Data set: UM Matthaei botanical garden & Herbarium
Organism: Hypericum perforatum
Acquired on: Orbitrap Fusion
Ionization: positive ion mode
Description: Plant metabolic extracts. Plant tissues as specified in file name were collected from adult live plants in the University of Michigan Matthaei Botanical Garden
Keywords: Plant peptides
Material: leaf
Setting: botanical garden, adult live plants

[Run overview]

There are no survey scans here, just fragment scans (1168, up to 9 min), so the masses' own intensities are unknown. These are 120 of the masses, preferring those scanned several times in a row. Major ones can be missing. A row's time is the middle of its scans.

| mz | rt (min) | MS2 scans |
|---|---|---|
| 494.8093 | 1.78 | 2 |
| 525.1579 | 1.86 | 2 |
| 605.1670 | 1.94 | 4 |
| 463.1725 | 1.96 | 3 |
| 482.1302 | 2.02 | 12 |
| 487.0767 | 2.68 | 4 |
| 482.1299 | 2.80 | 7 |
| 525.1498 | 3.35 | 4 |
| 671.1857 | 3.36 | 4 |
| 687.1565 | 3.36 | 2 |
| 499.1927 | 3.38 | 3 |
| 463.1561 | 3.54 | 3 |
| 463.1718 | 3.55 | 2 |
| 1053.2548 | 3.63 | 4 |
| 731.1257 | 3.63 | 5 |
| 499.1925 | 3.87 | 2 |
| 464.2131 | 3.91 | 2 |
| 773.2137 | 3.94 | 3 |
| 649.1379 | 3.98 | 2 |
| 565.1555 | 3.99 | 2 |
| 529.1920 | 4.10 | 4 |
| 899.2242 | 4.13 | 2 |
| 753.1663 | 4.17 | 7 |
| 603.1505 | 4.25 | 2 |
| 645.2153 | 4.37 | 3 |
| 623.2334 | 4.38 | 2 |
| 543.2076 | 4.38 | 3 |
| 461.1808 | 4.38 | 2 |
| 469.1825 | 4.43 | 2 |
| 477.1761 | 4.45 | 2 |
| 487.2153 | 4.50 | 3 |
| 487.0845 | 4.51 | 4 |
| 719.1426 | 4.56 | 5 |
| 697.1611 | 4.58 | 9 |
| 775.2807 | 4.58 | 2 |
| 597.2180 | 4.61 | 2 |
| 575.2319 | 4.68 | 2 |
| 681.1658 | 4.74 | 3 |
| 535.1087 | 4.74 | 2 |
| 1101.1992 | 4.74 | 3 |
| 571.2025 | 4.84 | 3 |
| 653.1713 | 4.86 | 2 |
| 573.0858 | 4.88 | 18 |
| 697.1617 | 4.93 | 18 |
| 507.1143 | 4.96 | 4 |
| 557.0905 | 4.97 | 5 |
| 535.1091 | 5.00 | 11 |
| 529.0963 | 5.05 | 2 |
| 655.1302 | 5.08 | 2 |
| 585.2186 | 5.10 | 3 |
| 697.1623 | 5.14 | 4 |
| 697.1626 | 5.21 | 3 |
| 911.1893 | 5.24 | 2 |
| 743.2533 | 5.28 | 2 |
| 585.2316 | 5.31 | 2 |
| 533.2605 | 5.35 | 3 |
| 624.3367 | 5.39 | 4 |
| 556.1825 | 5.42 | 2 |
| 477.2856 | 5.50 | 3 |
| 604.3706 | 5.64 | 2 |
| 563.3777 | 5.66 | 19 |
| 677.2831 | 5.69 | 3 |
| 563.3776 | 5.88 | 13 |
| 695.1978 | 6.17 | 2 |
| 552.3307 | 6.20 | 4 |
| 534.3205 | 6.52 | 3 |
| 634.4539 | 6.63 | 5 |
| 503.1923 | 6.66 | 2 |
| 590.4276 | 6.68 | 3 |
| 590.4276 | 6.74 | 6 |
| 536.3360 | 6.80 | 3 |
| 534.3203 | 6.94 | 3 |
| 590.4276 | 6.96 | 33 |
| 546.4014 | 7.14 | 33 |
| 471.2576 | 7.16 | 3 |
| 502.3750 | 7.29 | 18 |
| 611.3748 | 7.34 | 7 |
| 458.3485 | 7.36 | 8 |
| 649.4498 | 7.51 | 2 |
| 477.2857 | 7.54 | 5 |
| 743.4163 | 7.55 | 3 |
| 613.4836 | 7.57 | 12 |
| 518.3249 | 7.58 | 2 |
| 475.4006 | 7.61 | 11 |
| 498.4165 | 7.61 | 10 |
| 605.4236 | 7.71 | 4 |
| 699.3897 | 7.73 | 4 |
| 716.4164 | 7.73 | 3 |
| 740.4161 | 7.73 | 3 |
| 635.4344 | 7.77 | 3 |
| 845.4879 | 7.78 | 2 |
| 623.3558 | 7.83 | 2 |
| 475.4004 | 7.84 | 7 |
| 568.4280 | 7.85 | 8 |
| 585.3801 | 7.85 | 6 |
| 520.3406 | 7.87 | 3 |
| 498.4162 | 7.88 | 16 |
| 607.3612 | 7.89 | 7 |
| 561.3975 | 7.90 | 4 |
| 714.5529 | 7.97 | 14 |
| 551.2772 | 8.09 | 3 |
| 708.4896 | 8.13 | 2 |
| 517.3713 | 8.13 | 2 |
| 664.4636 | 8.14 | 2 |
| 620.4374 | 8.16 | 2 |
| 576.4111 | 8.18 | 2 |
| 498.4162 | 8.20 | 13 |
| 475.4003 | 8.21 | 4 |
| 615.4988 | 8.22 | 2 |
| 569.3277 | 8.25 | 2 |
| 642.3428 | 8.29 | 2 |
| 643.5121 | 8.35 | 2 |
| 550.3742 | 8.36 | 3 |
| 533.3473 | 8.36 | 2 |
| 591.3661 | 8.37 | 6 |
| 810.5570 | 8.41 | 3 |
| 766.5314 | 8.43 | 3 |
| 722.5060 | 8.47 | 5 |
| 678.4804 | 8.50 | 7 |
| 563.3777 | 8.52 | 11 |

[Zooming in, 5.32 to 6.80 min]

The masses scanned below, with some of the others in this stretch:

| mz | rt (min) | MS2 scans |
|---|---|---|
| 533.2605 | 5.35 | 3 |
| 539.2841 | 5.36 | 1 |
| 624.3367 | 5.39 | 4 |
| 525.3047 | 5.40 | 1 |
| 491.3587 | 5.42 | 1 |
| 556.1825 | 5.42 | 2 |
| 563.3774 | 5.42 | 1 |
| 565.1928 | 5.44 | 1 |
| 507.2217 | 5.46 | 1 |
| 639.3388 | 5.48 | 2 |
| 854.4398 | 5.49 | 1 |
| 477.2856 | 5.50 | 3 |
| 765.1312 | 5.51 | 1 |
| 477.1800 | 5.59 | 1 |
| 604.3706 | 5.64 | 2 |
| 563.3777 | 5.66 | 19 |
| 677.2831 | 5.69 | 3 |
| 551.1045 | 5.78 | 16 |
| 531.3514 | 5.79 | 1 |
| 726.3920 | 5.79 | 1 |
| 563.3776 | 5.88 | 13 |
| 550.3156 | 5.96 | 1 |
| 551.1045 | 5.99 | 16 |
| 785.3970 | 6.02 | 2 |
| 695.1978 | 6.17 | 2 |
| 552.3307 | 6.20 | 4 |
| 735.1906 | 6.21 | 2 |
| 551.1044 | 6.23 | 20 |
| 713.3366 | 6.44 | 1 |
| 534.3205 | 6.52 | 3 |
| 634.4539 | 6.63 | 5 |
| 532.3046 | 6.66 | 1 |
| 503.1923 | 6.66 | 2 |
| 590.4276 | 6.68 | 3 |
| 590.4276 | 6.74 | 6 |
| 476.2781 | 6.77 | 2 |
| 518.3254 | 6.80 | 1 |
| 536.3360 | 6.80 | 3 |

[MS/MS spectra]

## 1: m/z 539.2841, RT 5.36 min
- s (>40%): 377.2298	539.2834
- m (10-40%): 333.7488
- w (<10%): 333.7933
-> Ion formula C26H44NaO10+; adduct and structure open. This scan alone may not settle the call.

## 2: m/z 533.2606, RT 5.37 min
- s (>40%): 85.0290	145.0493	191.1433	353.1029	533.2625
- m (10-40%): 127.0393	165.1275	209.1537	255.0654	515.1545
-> Tentative composition C25H41O12+. (p = 0.80).
Peaks:
533.2625 C25H41O12+ precursor
255.0654 C15H11O4+
209.1537 C13H21O2+
191.1433 C13H19O+
165.1275 C11H17O+
145.0493 C6H9O4+
127.0393 C6H7O3+
85.0290 C4H5O2+
Ranked candidates for C25H40O12 [M+H]+:
CC(=O)C=CC1=C(C)CC(OC2OC(COC3OC(CO)C(O)C(O)C3O)C(O)C(O)C2O)CC1(C)C, p=0.11
other, p=0.89

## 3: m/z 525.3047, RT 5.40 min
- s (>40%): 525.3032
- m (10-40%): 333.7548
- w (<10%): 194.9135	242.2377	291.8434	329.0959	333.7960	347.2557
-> Tentative composition C26H46NaO9+. This scan alone may not settle the call.

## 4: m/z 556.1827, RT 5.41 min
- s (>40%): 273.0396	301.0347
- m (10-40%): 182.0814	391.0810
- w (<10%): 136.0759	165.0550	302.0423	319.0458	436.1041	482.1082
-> Not annotated.

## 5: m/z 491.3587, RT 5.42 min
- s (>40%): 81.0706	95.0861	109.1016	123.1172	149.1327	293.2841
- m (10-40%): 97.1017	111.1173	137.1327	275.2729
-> Ranked ion formulas (unconfirmed): C26H51O8+, score 0.70. If right, neutral C26H50O8, [M+H]+. Under C26H51O8+: assigned product ions: 293.2841 C20H37O+, 149.1327 C11H17+, 137.1327 C10H17+, 123.1172 C9H15+, 111.1173 C8H15+, 109.1016 C8H13+, 97.1017 C7H13+, 95.0861 C7H11+, 81.0706 C6H9+.

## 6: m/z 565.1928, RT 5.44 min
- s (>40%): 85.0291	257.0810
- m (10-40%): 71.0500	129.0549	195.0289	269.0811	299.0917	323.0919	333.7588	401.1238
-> Tentatively CC1OC(OCC2OC(Oc3cc(O)c4c(c3)OC(c3ccccc3)CC4=O)C(O)C(O)C2O)C(O)C(O)C1O or a related isomer (C27H32O13, [M+H]+). (p = 0.52). Likely class: Flavonoids.
Peaks:
401.1238 C21H21O8+
323.0919 C19H15O5+
299.0917 C17H15O5+
269.0811 C16H13O4+
257.0810 C15H13O4+
195.0289 C9H7O5+
129.0549 C6H9O3+
85.0291 C4H5O2+
71.0500 C4H7O+
Ranked candidates for C27H32O13 [M+H]+:
CC1OC(OCC2OC(Oc3cc(O)c4c(c3)OC(c3ccccc3)CC4=O)C(O)C(O)C2O)C(O)C(O)C1O, p=0.33
Pinocembrin 7-rhamnosylglucoside, CC1OC(OC2C(Oc3cc(O)c4c(c3)OC(c3ccccc3)CC4=O)OC(CO)C(O)C2O)C(O)C(O)C1O, p=0.11
other, p=0.56

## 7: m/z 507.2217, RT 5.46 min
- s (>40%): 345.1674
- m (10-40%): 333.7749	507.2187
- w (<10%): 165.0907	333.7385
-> Tentative composition C26H35O10+. May be an in-source fragment.

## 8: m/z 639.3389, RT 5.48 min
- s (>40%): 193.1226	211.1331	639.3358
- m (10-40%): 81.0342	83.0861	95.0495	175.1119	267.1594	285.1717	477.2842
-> Ranked ion formulas (unconfirmed): C34H47N4O8+, score 0.16. Small ions: 95.0495 C6H7O+, 83.0861 C6H11+, 81.0342 C5H5O+.

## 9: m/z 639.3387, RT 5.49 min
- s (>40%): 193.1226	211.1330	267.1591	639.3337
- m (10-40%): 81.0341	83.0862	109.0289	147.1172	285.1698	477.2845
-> Ranked ion formulas (unconfirmed): C34H47N4O8+, score 0.15. Small ions: 147.1172 C11H15+, 109.0289 C6H5O2+, 83.0862 C6H11+, 81.0341 C5H5O+.

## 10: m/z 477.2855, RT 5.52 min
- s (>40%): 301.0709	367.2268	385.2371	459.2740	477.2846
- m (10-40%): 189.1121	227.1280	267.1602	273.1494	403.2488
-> Ion formula C27H41O7+; adduct and structure open.

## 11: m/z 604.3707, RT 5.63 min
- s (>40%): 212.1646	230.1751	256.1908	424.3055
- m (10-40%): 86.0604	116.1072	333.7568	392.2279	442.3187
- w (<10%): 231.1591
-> Precursor loses C6H10O5 to 442.3187. Small ions: 86.0604 C4H8NO+.

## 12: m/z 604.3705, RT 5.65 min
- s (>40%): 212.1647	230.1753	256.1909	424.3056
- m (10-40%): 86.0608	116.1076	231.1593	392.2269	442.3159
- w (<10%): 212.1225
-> Tentative composition C30H54NO11+. Another ion of the same compound would help confirm this. (p = 0.61).
Peaks:
256.1909 C14H26NO3+
231.1593 C12H23O4+
230.1753 C12H24NO3+
212.1647 C12H22NO2+
116.1076 C6H14NO+
86.0608 C4H8NO+

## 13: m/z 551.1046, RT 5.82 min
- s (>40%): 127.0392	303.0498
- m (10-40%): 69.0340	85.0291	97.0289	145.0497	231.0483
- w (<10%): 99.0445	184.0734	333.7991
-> [M+H]+ of Quercetin 3-O-malonylglucoside (C24H22O15); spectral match. c1c(O)cc2oc(-c3ccc(O)c(O)c3)c(OC3OC(COC(=O)CC(=O)O)C(O)C(O)C3O)c(=O)c2c1O Stereochemistry is not determined. Class: Phenylpropanoids and polyketides > Flavonoids.
Peaks:
145.0497 C6H9O4+
127.0392 C6H7O3+
99.0445 C5H7O2+
97.0289 C5H5O2+
85.0291 C4H5O2+
69.0340 C4H5O+

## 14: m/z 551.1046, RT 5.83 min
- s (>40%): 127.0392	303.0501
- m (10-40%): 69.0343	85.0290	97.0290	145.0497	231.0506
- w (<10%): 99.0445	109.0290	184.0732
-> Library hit: Quercetin 3-O-malonylglucoside; C24H22O15; [M+H]+; c1(O)cc(-c2oc3cc(O)cc(O)c3c(=O)c2OC2OC(COC(=O)CC(=O)O)C(O)C(O)C2O)ccc1O. Regioisomers cannot be ruled out by MS2.
Peaks:
303.0501 C15H11O7+
231.0506 C9H11O7+
145.0497 C6H9O4+
127.0392 C6H7O3+
109.0290 C6H5O2+
99.0445 C5H7O2+
97.0290 C5H5O2+
85.0290 C4H5O2+
69.0343 C4H5O+

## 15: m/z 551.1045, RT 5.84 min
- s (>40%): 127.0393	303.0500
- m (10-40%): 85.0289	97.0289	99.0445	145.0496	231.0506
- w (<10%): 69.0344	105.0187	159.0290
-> Putatively Quercetin 3-O-malonylglucoside (C24H22O15, [M+H]+): O=C(O)CC(=O)OCC1OC(Oc2c(-c3ccc(O)c(O)c3)oc3cc(O)cc(O)c3c2=O)C(O)C(O)C1O No standard was run, so an isomer is possible.
Peaks:
231.0506 C9H11O7+
159.0290 C6H7O5+
145.0496 C6H9O4+
127.0393 C6H7O3+
105.0187 C3H5O4+
99.0445 C5H7O2+
97.0289 C5H5O2+
85.0289 C4H5O2+
69.0344 C4H5O+

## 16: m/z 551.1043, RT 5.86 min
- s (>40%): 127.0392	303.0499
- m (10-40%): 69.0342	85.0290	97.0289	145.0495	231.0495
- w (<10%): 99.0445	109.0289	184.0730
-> Quercetin 3-O-malonylglucoside, C24H22O15, [M+H]+, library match (level 2). SMILES O=C(O)CC(=O)OCC1OC(Oc2c(-c3ccc(O)c(O)c3)oc3cc(O)cc(O)c3c2=O)C(O)C(O)C1O Stereochemistry is not determined. Class: Flavonoids.
Peaks:
145.0495 C6H9O4+
127.0392 C6H7O3+
109.0289 C6H5O2+
99.0445 C5H7O2+
97.0289 C5H5O2+
85.0290 C4H5O2+
69.0342 C4H5O+

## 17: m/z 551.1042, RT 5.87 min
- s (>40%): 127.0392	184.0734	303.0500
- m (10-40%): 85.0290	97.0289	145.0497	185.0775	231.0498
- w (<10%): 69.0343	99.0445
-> Ranked ion formulas (unconfirmed): C16H29N2O15P2+, score 0.20. Small ions: 99.0445 C5H7O2+, 97.0289 C5H5O2+, 85.0290 C4H5O2+, 69.0343 C4H5O+.

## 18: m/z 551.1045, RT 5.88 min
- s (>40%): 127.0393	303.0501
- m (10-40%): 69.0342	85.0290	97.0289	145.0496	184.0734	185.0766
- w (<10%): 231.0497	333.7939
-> Tentative: Quercetin 3-O-malonylglucoside (C24H22O15, [M+H]+), O=C(O)CC(=O)OCC1OC(Oc2c(-c3ccc(O)c(O)c3)oc3cc(O)cc(O)c3c2=O)C(O)C(O)C1O, or a close isomer. (Flavonoids).
Peaks:
303.0501 C15H11O7+
145.0496 C6H9O4+
127.0393 C6H7O3+
97.0289 C5H5O2+
85.0290 C4H5O2+
69.0342 C4H5O+

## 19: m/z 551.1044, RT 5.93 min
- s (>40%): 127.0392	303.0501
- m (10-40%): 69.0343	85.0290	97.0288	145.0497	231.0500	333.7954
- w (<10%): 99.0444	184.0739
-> Level 3: C24H22O15 | [M+H]+ | Quercetin 3-O-malonylglucoside or isomer | O=C(O)CC(=O)OCC1OC(Oc2c(-c3ccc(O)c(O)c3)oc3cc(O)cc(O)c3c2=O)C(O)C(O)C1O.
Peaks:
303.0501 C15H11O7+
145.0497 C6H9O4+
127.0392 C6H7O3+
99.0444 C5H7O2+
97.0288 C5H5O2+
85.0290 C4H5O2+
69.0343 C4H5O+

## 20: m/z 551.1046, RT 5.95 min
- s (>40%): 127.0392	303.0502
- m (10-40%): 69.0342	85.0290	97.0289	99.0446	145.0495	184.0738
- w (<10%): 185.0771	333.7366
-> C24H22O15, [M+H]+: Quercetin 3-O-malonylglucoside or an isomer (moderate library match). O=C(O)CC(=O)OCC1OC(Oc2c(-c3ccc(O)c(O)c3)oc3cc(O)cc(O)c3c2=O)C(O)C(O)C1O. Class: Flavonoids.
Peaks:
303.0502 C15H11O7+
145.0495 C6H9O4+
127.0392 C6H7O3+
99.0446 C5H7O2+
97.0289 C5H5O2+
85.0290 C4H5O2+
69.0342 C4H5O+

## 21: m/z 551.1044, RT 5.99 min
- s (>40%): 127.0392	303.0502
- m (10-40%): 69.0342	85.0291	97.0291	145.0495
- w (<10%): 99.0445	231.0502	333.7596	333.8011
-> Quercetin 3-O-malonylglucoside, C24H22O15, [M+H]+, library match (level 2). SMILES O=C(O)CC(=O)OCC1OC(Oc2c(-c3ccc(O)c(O)c3)oc3cc(O)cc(O)c3c2=O)C(O)C(O)C1O A positional isomer or stereoisomer could give the same spectrum.
Peaks:
303.0502 C15H11O7+
231.0502 C9H11O7+
145.0495 C6H9O4+
127.0392 C6H7O3+
99.0445 C5H7O2+
97.0291 C5H5O2+
85.0291 C4H5O2+
69.0342 C4H5O+

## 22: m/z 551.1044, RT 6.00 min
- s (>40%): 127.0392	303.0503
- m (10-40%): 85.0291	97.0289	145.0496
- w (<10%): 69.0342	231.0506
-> C24H22O15, seen as [M+H]+. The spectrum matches Quercetin 3-O-malonylglucoside, O=C(O)CC(=O)OCC1OC(Oc2c(-c3ccc(O)c(O)c3)oc3cc(O)cc(O)c3c2=O)C(O)C(O)C1O (MSI level 2). Isomers are not excluded. Belongs to Phenylpropanoids and polyketides / Flavonoids.
Peaks:
303.0503 C15H11O7+
231.0506 C9H11O7+
145.0496 C6H9O4+
127.0392 C6H7O3+
97.0289 C5H5O2+
85.0291 C4H5O2+
69.0342 C4H5O+

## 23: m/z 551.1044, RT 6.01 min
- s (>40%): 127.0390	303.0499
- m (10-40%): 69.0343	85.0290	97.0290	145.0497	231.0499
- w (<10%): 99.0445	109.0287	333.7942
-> Quercetin 3-O-malonylglucoside, C24H22O15, [M+H]+, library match (level 2). SMILES O=C(O)CC(=O)OCC1OC(Oc2c(-c3ccc(O)c(O)c3)oc3cc(O)cc(O)c3c2=O)C(O)C(O)C1O Regioisomers cannot be ruled out by MS2.
Peaks:
145.0497 C6H9O4+
127.0390 C6H7O3+
109.0287 C6H5O2+
99.0445 C5H7O2+
97.0290 C5H5O2+
85.0290 C4H5O2+
69.0343 C4H5O+

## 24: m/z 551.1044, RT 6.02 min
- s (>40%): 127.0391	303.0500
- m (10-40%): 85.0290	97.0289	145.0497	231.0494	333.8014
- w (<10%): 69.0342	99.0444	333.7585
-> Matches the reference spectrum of Quercetin 3-O-malonylglucoside. Formula C24H22O15, ion [M+H]+, structure O=C(O)CC(=O)OCC1OC(Oc2c(-c3ccc(O)c(O)c3)oc3cc(O)cc(O)c3c2=O)C(O)C(O)C1O. A positional isomer or stereoisomer could give the same spectrum. (Phenylpropanoids and polyketides > Flavonoids).
Peaks:
145.0497 C6H9O4+
127.0391 C6H7O3+
99.0444 C5H7O2+
97.0289 C5H5O2+
85.0290 C4H5O2+
69.0342 C4H5O+

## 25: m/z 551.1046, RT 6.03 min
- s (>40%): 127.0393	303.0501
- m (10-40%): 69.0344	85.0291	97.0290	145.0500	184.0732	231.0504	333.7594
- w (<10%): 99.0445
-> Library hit: Quercetin 3-O-malonylglucoside; C24H22O15; [M+H]+; O(CC1OC(Oc2c(-c3ccc(O)c(O)c3)oc3cc(O)cc(O)c3c2=O)C(O)C(O)C1O)C(=O)CC(=O)O. Regioisomers cannot be ruled out by MS2.
Peaks:
303.0501 C15H11O7+
231.0504 C9H11O7+
145.0500 C6H9O4+
127.0393 C6H7O3+
99.0445 C5H7O2+
97.0290 C5H5O2+
85.0291 C4H5O2+
69.0344 C4H5O+

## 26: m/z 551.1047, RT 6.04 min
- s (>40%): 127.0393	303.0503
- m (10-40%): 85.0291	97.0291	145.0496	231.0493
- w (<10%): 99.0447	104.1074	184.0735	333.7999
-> Level 3: C24H22O15 | [M+H]+ | Quercetin 3-O-malonylglucoside or isomer | O=C(O)CC(=O)OCC1OC(Oc2c(-c3ccc(O)c(O)c3)oc3cc(O)cc(O)c3c2=O)C(O)C(O)C1O. Class: Phenylpropanoids and polyketides / Flavonoids.
Peaks:
303.0503 C15H11O7+
145.0496 C6H9O4+
127.0393 C6H7O3+
99.0447 C5H7O2+
97.0291 C5H5O2+
85.0291 C4H5O2+

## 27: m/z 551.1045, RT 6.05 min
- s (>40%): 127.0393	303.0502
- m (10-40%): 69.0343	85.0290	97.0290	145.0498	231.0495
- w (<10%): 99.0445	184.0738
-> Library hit: Quercetin 3-O-malonylglucoside; C24H22O15; [M+H]+; OC(=O)CC(=O)OCC1OC(Oc2c(-c3ccc(O)c(O)c3)oc3cc(O)cc(O)c3c2=O)C(O)C(O)C1O. Isomers are not excluded. Class: Flavonoids.
Peaks:
303.0502 C15H11O7+
145.0498 C6H9O4+
127.0393 C6H7O3+
99.0445 C5H7O2+
97.0290 C5H5O2+
85.0290 C4H5O2+
69.0343 C4H5O+

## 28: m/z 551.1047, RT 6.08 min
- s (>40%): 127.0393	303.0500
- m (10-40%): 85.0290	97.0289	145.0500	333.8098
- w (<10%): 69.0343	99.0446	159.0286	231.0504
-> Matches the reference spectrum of Quercetin 3-O-malonylglucoside. Formula C24H22O15, ion [M+H]+, structure O=C(O)CC(=O)OCC1OC(Oc2c(-c3ccc(O)c(O)c3)oc3cc(O)cc(O)c3c2=O)C(O)C(O)C1O. Isomers are not excluded.
Peaks:
231.0504 C9H11O7+
159.0286 C6H7O5+
145.0500 C6H9O4+
127.0393 C6H7O3+
99.0446 C5H7O2+
97.0289 C5H5O2+
85.0290 C4H5O2+
69.0343 C4H5O+

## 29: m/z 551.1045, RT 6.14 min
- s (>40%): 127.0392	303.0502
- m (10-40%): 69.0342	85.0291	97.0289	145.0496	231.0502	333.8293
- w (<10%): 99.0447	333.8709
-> C24H22O15, seen as [M+H]+. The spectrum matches Quercetin 3-O-malonylglucoside, C1(O)C(COC(=O)CC(=O)O)OC(Oc2c(-c3ccc(O)c(O)c3)oc3cc(O)cc(O)c3c2=O)C(O)C1O (MSI level 2). No standard was run, so an isomer is possible.
Peaks:
303.0502 C15H11O7+
231.0502 C9H11O7+
145.0496 C6H9O4+
127.0392 C6H7O3+
99.0447 C5H7O2+
97.0289 C5H5O2+
85.0291 C4H5O2+
69.0342 C4H5O+

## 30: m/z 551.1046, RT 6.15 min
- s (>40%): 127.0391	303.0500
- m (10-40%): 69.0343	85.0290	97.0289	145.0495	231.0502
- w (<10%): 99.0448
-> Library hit: Quercetin 3-O-malonylglucoside; C24H22O15; [M+H]+; O=C(O)CC(=O)OCC1OC(Oc2c(-c3ccc(O)c(O)c3)oc3cc(O)cc(O)c3c2=O)C(O)C(O)C1O. Regioisomers cannot be ruled out by MS2. Class: Flavonoids.
Peaks:
231.0502 C9H11O7+
145.0495 C6H9O4+
127.0391 C6H7O3+
99.0448 C5H7O2+
97.0289 C5H5O2+
85.0290 C4H5O2+
69.0343 C4H5O+

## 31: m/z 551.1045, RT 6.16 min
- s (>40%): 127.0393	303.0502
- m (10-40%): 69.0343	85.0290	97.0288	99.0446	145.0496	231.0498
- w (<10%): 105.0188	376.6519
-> Level 3: C24H22O15 | [M+H]+ | Quercetin 3-O-malonylglucoside or isomer | O=C(O)CC(=O)OCC1OC(Oc2c(-c3ccc(O)c(O)c3)oc3cc(O)cc(O)c3c2=O)C(O)C(O)C1O.
Peaks:
303.0502 C15H11O7+
145.0496 C6H9O4+
127.0393 C6H7O3+
105.0188 C3H5O4+
99.0446 C5H7O2+
97.0288 C5H5O2+
85.0290 C4H5O2+
69.0343 C4H5O+

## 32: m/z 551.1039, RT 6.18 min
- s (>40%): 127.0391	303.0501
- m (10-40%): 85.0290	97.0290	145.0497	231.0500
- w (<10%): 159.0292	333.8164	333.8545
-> C24H22O15, seen as [M+H]+. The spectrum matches Quercetin 3-O-malonylglucoside, O=C(O)CC(=O)OCC1OC(Oc2c(-c3ccc(O)c(O)c3)oc3cc(O)cc(O)c3c2=O)C(O)C(O)C1O (MSI level 2). Isomers are not excluded. (Phenylpropanoids and polyketides > Flavonoids).
Peaks:
303.0501 C15H11O7+
159.0292 C6H7O5+
145.0497 C6H9O4+
127.0391 C6H7O3+
97.0290 C5H5O2+
85.0290 C4H5O2+

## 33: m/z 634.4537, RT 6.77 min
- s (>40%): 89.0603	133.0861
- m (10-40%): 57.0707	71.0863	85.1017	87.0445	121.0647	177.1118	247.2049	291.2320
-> [M+NH4]+ of C33H60O10; best candidate, uncertain: Nonoxynol-9, CCCCCCCCCc1ccc(OCCOCCOCCOCCOCCOCCOCCOCCOCCO)cc1. (p = 0.52).
Peaks:
133.0861 C6H13O3+
121.0647 C8H9O+
89.0603 C4H9O2+
87.0445 C4H7O2+
85.1017 C6H13+
71.0863 C5H11+
57.0707 C4H9+
Ranked candidates for C33H60O10 [M+NH4]+:
Nonoxynol-9, CCCCCCCCCc1ccc(OCCOCCOCCOCCOCCOCCOCCOCCOCCO)cc1, p=0.52
CCCCCCC(C)(C)c1ccc(OCCOCCOCCOCCOCCOCCOCCOCCOCCO)cc1, p=0.08
CCC(C)CC(C)(CC)c1ccc(OCCOCCOCCOCCOCCOCCOCCOCCOCCO)cc1, p=0.06
CCC(C)CCC(CC)c1ccc(OCCOCCOCCOCCOCCOCCOCCOCCOCCO)cc1, p=0.06
other, p=0.28

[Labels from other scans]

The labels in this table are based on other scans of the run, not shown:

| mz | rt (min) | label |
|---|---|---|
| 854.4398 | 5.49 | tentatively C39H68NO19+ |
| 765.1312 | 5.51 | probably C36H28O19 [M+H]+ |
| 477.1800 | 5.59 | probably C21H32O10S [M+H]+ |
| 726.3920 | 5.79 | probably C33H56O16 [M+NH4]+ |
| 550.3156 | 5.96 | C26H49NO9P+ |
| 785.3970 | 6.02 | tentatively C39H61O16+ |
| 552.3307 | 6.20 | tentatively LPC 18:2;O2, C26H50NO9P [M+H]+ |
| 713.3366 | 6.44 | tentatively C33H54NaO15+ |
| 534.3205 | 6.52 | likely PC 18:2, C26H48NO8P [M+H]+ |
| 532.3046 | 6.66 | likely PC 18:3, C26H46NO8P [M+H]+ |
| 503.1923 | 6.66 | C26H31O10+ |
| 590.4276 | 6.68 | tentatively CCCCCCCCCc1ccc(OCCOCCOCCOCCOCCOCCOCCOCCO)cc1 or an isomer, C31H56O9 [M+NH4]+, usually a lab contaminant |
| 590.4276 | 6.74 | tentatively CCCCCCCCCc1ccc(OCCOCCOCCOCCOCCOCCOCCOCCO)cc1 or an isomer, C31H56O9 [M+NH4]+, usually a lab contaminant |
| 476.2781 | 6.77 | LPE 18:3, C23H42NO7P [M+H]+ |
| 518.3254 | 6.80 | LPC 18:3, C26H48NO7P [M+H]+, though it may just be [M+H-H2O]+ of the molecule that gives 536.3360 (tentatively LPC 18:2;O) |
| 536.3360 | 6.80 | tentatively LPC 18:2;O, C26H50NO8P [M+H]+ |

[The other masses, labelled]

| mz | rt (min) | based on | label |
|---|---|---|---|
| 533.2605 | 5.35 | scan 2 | tentatively C25H41O12+ |
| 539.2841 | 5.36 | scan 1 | probably C26H44NaO10+ |
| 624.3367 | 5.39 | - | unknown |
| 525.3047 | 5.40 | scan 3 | tentatively C26H46NaO9+ |
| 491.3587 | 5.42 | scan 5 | unknown |
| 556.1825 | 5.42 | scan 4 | unknown |
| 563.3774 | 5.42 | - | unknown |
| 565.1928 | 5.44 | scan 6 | tentatively CC1OC(OCC2OC(Oc3cc(O)c4c(c3)OC(c3ccccc3)CC4=O)C(O)C(O)C2O)C(O)C(O)C1O or an isomer, C27H32O13 [M+H]+ |
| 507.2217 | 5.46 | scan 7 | tentatively C26H35O10+ |
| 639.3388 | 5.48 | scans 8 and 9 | unknown |
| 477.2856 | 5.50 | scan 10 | probably C27H41O7+ |
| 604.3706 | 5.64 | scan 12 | tentatively C30H54NO11+ |
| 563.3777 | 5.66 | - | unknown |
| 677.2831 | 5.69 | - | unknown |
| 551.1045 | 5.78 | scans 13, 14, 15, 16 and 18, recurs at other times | putatively Quercetin 3-O-malonylglucoside or an isomer, C24H22O15 [M+H]+ (perhaps background, or a peak's tail) |
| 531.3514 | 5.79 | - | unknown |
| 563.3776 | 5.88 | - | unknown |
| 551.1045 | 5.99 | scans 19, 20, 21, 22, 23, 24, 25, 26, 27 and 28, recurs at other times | putatively Quercetin 3-O-malonylglucoside or an isomer, C24H22O15 [M+H]+ (perhaps background, or a peak's tail) |
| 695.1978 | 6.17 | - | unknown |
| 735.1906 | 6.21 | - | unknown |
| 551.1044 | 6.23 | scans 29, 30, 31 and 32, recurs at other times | putatively Quercetin 3-O-malonylglucoside or an isomer, C24H22O15 [M+H]+ (perhaps background, or a peak's tail) |
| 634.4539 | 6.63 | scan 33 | tentatively Nonoxynol-9, C33H60O10 [M+NH4]+, usually a lab contaminant |